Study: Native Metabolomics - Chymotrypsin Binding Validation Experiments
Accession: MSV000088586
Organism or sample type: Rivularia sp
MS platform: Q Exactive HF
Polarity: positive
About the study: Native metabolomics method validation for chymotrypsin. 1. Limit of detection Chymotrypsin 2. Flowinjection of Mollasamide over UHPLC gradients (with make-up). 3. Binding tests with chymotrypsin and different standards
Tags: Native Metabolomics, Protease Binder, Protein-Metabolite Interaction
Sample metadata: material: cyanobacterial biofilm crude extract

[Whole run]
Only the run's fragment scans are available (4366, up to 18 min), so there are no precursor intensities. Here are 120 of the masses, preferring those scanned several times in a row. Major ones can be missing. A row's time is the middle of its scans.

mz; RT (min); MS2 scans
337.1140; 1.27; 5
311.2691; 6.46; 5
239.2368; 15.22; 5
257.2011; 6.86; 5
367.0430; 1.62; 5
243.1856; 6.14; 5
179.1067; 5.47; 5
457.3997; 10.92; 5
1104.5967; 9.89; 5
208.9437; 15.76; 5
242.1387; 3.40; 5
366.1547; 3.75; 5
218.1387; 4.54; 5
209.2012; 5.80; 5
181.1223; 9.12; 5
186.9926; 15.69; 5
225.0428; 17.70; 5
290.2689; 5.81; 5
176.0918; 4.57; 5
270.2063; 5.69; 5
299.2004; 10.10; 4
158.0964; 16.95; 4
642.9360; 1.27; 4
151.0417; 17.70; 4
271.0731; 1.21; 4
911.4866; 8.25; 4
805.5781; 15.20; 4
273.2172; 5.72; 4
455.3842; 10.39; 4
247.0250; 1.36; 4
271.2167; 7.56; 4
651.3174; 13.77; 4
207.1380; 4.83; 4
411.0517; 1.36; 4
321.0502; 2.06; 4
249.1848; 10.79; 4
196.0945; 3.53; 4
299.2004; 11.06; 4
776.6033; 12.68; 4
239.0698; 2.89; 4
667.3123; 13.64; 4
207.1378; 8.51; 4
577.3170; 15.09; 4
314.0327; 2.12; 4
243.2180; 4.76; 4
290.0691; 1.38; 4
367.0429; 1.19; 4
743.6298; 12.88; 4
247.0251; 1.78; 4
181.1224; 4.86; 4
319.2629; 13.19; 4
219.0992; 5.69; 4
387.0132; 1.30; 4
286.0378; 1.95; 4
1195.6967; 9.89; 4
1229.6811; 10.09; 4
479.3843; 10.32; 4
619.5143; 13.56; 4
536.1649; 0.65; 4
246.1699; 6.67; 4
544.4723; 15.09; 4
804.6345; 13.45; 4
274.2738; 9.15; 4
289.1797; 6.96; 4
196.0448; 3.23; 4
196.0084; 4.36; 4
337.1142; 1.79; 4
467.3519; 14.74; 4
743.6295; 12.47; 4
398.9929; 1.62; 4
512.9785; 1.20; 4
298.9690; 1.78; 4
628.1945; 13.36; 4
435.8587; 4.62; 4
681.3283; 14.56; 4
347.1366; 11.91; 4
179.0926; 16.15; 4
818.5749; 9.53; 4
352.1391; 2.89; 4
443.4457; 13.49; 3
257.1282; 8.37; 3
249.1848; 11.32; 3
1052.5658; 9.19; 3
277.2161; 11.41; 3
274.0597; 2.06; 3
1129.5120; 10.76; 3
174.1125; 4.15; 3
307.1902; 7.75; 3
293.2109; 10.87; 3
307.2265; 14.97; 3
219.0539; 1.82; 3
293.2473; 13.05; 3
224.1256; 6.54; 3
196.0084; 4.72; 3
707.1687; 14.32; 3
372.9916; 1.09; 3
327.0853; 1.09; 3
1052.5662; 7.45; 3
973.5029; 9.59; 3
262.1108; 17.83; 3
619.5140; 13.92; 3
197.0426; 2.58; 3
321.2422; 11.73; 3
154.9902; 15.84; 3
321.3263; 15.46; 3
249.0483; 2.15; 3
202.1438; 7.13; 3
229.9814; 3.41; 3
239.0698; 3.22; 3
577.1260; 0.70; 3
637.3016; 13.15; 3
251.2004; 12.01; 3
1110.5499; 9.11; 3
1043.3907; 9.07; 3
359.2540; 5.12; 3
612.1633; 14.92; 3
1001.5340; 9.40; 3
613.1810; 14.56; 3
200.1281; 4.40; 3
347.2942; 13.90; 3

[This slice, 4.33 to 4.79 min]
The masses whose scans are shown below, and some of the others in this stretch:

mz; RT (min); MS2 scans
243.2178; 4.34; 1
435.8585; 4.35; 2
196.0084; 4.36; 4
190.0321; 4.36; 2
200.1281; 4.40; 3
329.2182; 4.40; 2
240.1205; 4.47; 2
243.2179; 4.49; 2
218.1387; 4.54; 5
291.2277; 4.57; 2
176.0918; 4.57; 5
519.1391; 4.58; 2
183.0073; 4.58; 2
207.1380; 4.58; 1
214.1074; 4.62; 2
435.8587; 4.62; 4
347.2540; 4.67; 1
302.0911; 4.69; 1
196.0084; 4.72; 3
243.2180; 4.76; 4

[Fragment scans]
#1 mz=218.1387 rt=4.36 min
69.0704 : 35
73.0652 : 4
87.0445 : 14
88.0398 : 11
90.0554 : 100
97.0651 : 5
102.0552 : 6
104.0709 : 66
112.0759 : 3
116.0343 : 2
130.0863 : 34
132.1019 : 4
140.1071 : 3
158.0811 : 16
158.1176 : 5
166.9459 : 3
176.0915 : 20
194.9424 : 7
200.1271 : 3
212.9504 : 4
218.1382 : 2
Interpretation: Composition C10H20NO4+; not identified further. Likely class: Carboxylic acids and derivatives.
Annotated peaks:
69.0704 C5H9+
87.0445 C4H7O2+
88.0398 C3H6NO2+
90.0554 C3H8NO2+
97.0651 C6H9O+
102.0552 C4H8NO2+
104.0709 C4H10NO2+
130.0863 C6H12NO2+ (loss of C4H8O2)
132.1019 C6H14NO2+ (loss of C4H6O2)
158.0811 C7H12NO3+ (loss of C3H8O)
158.1176 C8H16NO2+ (loss of C2H4O2)
176.0915 C7H14NO4+ (loss of C3H6)
218.1382 precursor

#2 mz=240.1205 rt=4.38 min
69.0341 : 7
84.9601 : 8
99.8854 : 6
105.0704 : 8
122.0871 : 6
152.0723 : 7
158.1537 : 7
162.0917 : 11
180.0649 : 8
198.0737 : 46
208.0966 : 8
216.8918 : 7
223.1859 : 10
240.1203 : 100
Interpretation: C10H19NNaO4+; most likely C10H19NO4 as [M+Na]+. No structure assigned. Likely class: Carboxylic acids and derivatives. Another ion of the same compound would help confirm this.
Annotated peaks:
69.0341 C4H5O+
105.0704 C8H9+
162.0917 C10H12NO+
198.0737 C7H13NNaO4+ (loss of C3H6)
240.1203 precursor

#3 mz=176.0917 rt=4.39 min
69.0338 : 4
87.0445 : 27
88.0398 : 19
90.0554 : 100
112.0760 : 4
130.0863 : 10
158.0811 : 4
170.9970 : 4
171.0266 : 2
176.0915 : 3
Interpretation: Composition C7H14NO4+; not identified further. Likely class: Carboxylic acids and derivatives. Possibly formed in the source.
Annotated peaks:
87.0445 C4H7O2+ (loss of C3H7NO2)
88.0398 C3H6NO2+ (loss of C4H8O2)
90.0554 C3H8NO2+ (loss of C4H6O2)
130.0863 C6H12NO2+ (loss of CH2O2)
176.0915 precursor

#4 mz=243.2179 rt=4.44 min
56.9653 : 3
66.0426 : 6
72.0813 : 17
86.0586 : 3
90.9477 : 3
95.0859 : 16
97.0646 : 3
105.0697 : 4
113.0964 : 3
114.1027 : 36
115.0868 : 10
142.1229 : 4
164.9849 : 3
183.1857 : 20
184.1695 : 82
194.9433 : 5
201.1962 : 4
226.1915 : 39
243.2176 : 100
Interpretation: C12H27N4O+; most likely C12H26N4O as [M+H]+. No structure assigned.
Annotated peaks:
72.0813 C4H10N+
95.0859 C7H11+
97.0646 C6H9O+
105.0697 C8H9+
114.1027 C5H12N3+
115.0868 C5H11N2O+
142.1229 C8H16NO+
183.1857 C11H23N2+ (loss of CH4N2O)
184.1695 C11H22NO+ (loss of CH5N3)
201.1962 C11H25N2O+ (loss of CH2N2)
226.1915 C12H24N3O+ (loss of NH3)
243.2176 precursor

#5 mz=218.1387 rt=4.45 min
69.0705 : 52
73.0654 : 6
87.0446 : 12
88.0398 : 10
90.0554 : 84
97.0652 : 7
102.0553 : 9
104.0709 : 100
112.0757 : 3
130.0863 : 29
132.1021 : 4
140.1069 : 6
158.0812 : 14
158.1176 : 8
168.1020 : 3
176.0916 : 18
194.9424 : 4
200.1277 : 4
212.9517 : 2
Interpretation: Appears at about the same time as scan 2, and the two masses fit one molecule, C10H19NO4, as [M+Na]+ there and [M+H]+ here. That would make the ion C10H20NO4+.
Annotated peaks:
69.0705 C5H9+
73.0654 C4H9O+
87.0446 C4H7O2+
88.0398 C3H6NO2+
90.0554 C3H8NO2+
97.0652 C6H9O+
102.0553 C4H8NO2+
104.0709 C4H10NO2+
130.0863 C6H12NO2+ (loss of C4H8O2)
140.1069 C8H14NO+ (loss of C2H6O3)
158.0812 C7H12NO3+ (loss of C3H8O)
158.1176 C8H16NO2+ (loss of C2H4O2)
176.0916 C7H14NO4+ (loss of C3H6)
200.1277 C10H18NO3+ (loss of H2O)

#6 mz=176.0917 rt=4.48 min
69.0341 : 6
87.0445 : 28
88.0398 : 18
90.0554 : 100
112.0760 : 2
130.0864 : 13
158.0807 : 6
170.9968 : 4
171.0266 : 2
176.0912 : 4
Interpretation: Composition C7H14NO4+; not identified further. Likely class: Carboxylic acids and derivatives.
Annotated peaks:
69.0341 C4H5O+
87.0445 C4H7O2+ (loss of C3H7NO2)
88.0398 C3H6NO2+ (loss of C4H8O2)
90.0554 C3H8NO2+ (loss of C4H6O2)
130.0864 C6H12NO2+ (loss of CH2O2)
158.0807 C7H12NO3+ (loss of H2O)
176.0912 precursor

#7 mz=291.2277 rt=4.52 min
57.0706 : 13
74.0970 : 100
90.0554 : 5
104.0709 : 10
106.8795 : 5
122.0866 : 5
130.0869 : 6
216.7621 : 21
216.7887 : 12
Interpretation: Tentative composition C14H31N2O4+.
Annotated peaks:
57.0706 C4H9+
74.0970 C4H12N+
90.0554 C3H8NO2+
104.0709 C4H10NO2+
130.0869 C6H12NO2+

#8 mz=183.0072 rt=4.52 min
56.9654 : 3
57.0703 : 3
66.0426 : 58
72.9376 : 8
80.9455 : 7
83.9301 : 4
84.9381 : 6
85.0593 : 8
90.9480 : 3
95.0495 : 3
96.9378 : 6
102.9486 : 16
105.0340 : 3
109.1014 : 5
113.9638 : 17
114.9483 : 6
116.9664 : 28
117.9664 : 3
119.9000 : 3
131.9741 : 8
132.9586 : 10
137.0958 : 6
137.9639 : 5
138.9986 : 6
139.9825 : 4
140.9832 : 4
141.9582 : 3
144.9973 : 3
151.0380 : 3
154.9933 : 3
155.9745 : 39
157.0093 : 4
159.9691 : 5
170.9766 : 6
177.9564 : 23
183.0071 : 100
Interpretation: Likely inorganic or metal-containing ion.

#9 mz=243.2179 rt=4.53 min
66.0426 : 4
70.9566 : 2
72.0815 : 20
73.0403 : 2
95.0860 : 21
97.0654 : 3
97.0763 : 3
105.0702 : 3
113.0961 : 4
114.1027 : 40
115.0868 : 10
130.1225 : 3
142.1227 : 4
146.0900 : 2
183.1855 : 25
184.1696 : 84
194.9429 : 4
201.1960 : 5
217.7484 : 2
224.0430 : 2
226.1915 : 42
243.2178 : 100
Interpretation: C12H27N4O+; most likely C12H26N4O as [M+H]+. No structure assigned.
Annotated peaks:
72.0815 C4H10N+
95.0860 C7H11+
105.0702 C8H9+
113.0961 C7H13O+
114.1027 C5H12N3+
115.0868 C5H11N2O+
142.1227 C8H16NO+
183.1855 C11H23N2+ (loss of CH4N2O)
184.1696 C11H22NO+ (loss of CH5N3)
201.1960 C11H25N2O+ (loss of CH2N2)
226.1915 C12H24N3O+ (loss of NH3)
243.2178 precursor

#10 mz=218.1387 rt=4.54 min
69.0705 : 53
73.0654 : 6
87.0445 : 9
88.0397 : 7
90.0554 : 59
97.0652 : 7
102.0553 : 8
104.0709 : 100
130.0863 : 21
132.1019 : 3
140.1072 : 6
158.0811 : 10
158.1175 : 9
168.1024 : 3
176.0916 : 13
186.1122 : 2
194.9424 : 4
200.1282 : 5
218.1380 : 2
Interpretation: Comes out with scan 2, and the two masses fit one molecule, C10H19NO4, as [M+Na]+ there and [M+H]+ here. So this ion is probably C10H20NO4+.
Annotated peaks:
69.0705 C5H9+
73.0654 C4H9O+
87.0445 C4H7O2+
88.0397 C3H6NO2+
90.0554 C3H8NO2+
97.0652 C6H9O+
102.0553 C4H8NO2+
104.0709 C4H10NO2+
130.0863 C6H12NO2+ (loss of C4H8O2)
140.1072 C8H14NO+ (loss of C2H6O3)
158.0811 C7H12NO3+ (loss of C3H8O)
158.1175 C8H16NO2+ (loss of C2H4O2)
176.0916 C7H14NO4+ (loss of C3H6)
200.1282 C10H18NO3+ (loss of H2O)
218.1380 precursor

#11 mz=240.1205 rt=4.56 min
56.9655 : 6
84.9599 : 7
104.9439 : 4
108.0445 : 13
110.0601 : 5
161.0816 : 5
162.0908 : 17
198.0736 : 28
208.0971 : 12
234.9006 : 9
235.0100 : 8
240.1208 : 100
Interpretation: C10H19NNaO4+; most likely C10H19NO4 as [M+Na]+. No structure assigned. Likely class: Carboxylic acids and derivatives. Another ion of the same compound would help confirm this.
Annotated peaks:
108.0445 C6H6NO+
110.0601 C6H8NO+
161.0816 C7H13O4+ (loss of C3H6NNa)
162.0908 C10H12NO+
198.0736 C7H13NNaO4+ (loss of C3H6)
240.1208 precursor

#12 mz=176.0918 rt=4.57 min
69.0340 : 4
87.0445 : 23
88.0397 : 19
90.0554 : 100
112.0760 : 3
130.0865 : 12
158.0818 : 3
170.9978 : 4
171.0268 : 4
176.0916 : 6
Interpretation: Composition C7H14NO4+; not identified further. Likely class: Carboxylic acids and derivatives. Possibly formed in the source.
Annotated peaks:
69.0340 C4H5O+
87.0445 C4H7O2+ (loss of C3H7NO2)
88.0397 C3H6NO2+ (loss of C4H8O2)
90.0554 C3H8NO2+ (loss of C4H6O2)
130.0865 C6H12NO2+ (loss of CH2O2)
176.0916 precursor

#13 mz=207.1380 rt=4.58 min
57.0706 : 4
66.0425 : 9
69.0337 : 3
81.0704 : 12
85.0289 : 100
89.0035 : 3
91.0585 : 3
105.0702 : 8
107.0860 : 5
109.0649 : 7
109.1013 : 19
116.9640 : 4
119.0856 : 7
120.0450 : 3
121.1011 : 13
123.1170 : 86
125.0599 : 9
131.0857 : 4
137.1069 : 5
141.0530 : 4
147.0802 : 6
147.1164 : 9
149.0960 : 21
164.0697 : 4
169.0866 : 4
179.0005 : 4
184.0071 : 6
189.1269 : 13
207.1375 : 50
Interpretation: Composition C13H19O2+; not identified further.
Annotated peaks:
81.0704 C6H9+
85.0289 C4H5O2+
105.0702 C8H9+
107.0860 C8H11+
109.0649 C7H9O+ (loss of C6H10O)
109.1013 C8H13+ (loss of C5H6O2)
119.0856 C9H11+ (loss of C4H8O2)
121.1011 C9H13+ (loss of C4H6O2)
123.1170 C9H15+ (loss of C4H4O2)
125.0599 C7H9O2+ (loss of C6H10)
147.0802 C10H11O+ (loss of C3H8O)
147.1164 C11H15+ (loss of C2H4O2)
149.0960 C10H13O+ (loss of C3H6O)
189.1269 C13H17O+ (loss of H2O)
207.1375 precursor

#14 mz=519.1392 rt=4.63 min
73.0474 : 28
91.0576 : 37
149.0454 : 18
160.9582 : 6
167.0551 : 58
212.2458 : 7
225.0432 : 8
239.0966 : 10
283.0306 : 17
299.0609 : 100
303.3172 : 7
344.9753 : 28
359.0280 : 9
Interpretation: Likely siloxane background ion.

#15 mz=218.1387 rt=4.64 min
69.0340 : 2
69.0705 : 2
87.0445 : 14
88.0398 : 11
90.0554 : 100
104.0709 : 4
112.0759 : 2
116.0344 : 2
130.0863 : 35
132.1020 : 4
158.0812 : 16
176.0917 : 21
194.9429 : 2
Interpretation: This mass peaks at the same time as that of scan 2, and together they fit one molecule, C10H19NO4, as [M+Na]+ there and [M+H]+ here. So this ion is probably C10H20NO4+.
Annotated peaks:
87.0445 C4H7O2+
88.0398 C3H6NO2+
90.0554 C3H8NO2+
130.0863 C6H12NO2+ (loss of C4H8O2)
132.1020 C6H14NO2+ (loss of C4H6O2)
158.0812 C7H12NO3+ (loss of C3H8O)
176.0917 C7H14NO4+ (loss of C3H6)

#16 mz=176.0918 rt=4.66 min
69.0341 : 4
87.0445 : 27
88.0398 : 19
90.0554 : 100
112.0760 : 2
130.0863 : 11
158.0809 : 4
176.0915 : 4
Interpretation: Composition C7H14NO4+; not identified further. Likely class: Carboxylic acids and derivatives. Possibly formed in the source.
Annotated peaks:
87.0445 C4H7O2+ (loss of C3H7NO2)
88.0398 C3H6NO2+ (loss of C4H8O2)
90.0554 C3H8NO2+ (loss of C4H6O2)
130.0863 C6H12NO2+ (loss of CH2O2)
176.0915 precursor

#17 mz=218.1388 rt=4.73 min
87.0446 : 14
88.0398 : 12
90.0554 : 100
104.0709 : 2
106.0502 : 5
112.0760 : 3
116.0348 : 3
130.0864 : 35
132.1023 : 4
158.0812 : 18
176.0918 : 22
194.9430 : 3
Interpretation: This mass peaks at the same time as that of scan 2, and the two masses fit one molecule, C10H19NO4, as [M+Na]+ there and [M+H]+ here. So this ion is probably C10H20NO4+.
Annotated peaks:
87.0446 C4H7O2+
88.0398 C3H6NO2+
90.0554 C3H8NO2+
106.0502 C3H8NO3+
130.0864 C6H12NO2+ (loss of C4H8O2)
132.1023 C6H14NO2+ (loss of C4H6O2)
158.0812 C7H12NO3+ (loss of C3H8O)
176.0918 C7H14NO4+ (loss of C3H6)

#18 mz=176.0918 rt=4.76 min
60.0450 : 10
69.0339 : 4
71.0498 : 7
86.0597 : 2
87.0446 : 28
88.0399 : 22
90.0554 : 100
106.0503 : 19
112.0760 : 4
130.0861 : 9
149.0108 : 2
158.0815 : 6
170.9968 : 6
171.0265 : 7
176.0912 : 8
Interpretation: Composition C7H14NO4+; not identified further. Likely class: Carboxylic acids and derivatives. Possibly formed in the source.
Annotated peaks:
60.0450 C2H6NO+
71.0498 C4H7O+
87.0446 C4H7O2+ (loss of C3H7NO2)
88.0399 C3H6NO2+ (loss of C4H8O2)
90.0554 C3H8NO2+ (loss of C4H6O2)
106.0503 C3H8NO3+ (loss of C4H6O)
130.0861 C6H12NO2+ (loss of CH2O2)
158.0815 C7H12NO3+ (loss of H2O)
176.0912 precursor

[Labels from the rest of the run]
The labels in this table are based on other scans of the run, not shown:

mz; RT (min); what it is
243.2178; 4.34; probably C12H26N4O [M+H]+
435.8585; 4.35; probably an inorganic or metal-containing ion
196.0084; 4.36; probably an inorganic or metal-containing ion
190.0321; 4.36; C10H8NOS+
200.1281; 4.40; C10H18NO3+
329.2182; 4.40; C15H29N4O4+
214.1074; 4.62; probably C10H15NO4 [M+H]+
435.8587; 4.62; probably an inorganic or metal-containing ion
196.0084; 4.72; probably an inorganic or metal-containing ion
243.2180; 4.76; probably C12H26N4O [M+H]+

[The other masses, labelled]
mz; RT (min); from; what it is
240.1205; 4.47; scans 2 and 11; probably C10H19NO4 [M+Na]+
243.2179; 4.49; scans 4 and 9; probably C12H26N4O [M+H]+
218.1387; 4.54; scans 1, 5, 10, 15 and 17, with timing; probably [M+H]+ of the molecule that gives 240.1205 (C10H19NO4)
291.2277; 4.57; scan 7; tentatively C14H31N2O4+
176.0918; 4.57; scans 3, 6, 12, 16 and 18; C7H14NO4+
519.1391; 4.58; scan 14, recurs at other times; probably a siloxane background ion (perhaps background, or a peak's tail)
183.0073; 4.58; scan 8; probably an inorganic or metal-containing ion
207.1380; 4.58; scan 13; C13H19O2+
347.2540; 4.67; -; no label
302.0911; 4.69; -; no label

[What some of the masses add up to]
- At 4.47 min, 2 masses probably come from one molecule, C10H19NO4: 240.1205 [M+Na]+ and 218.1387 [M+H]+.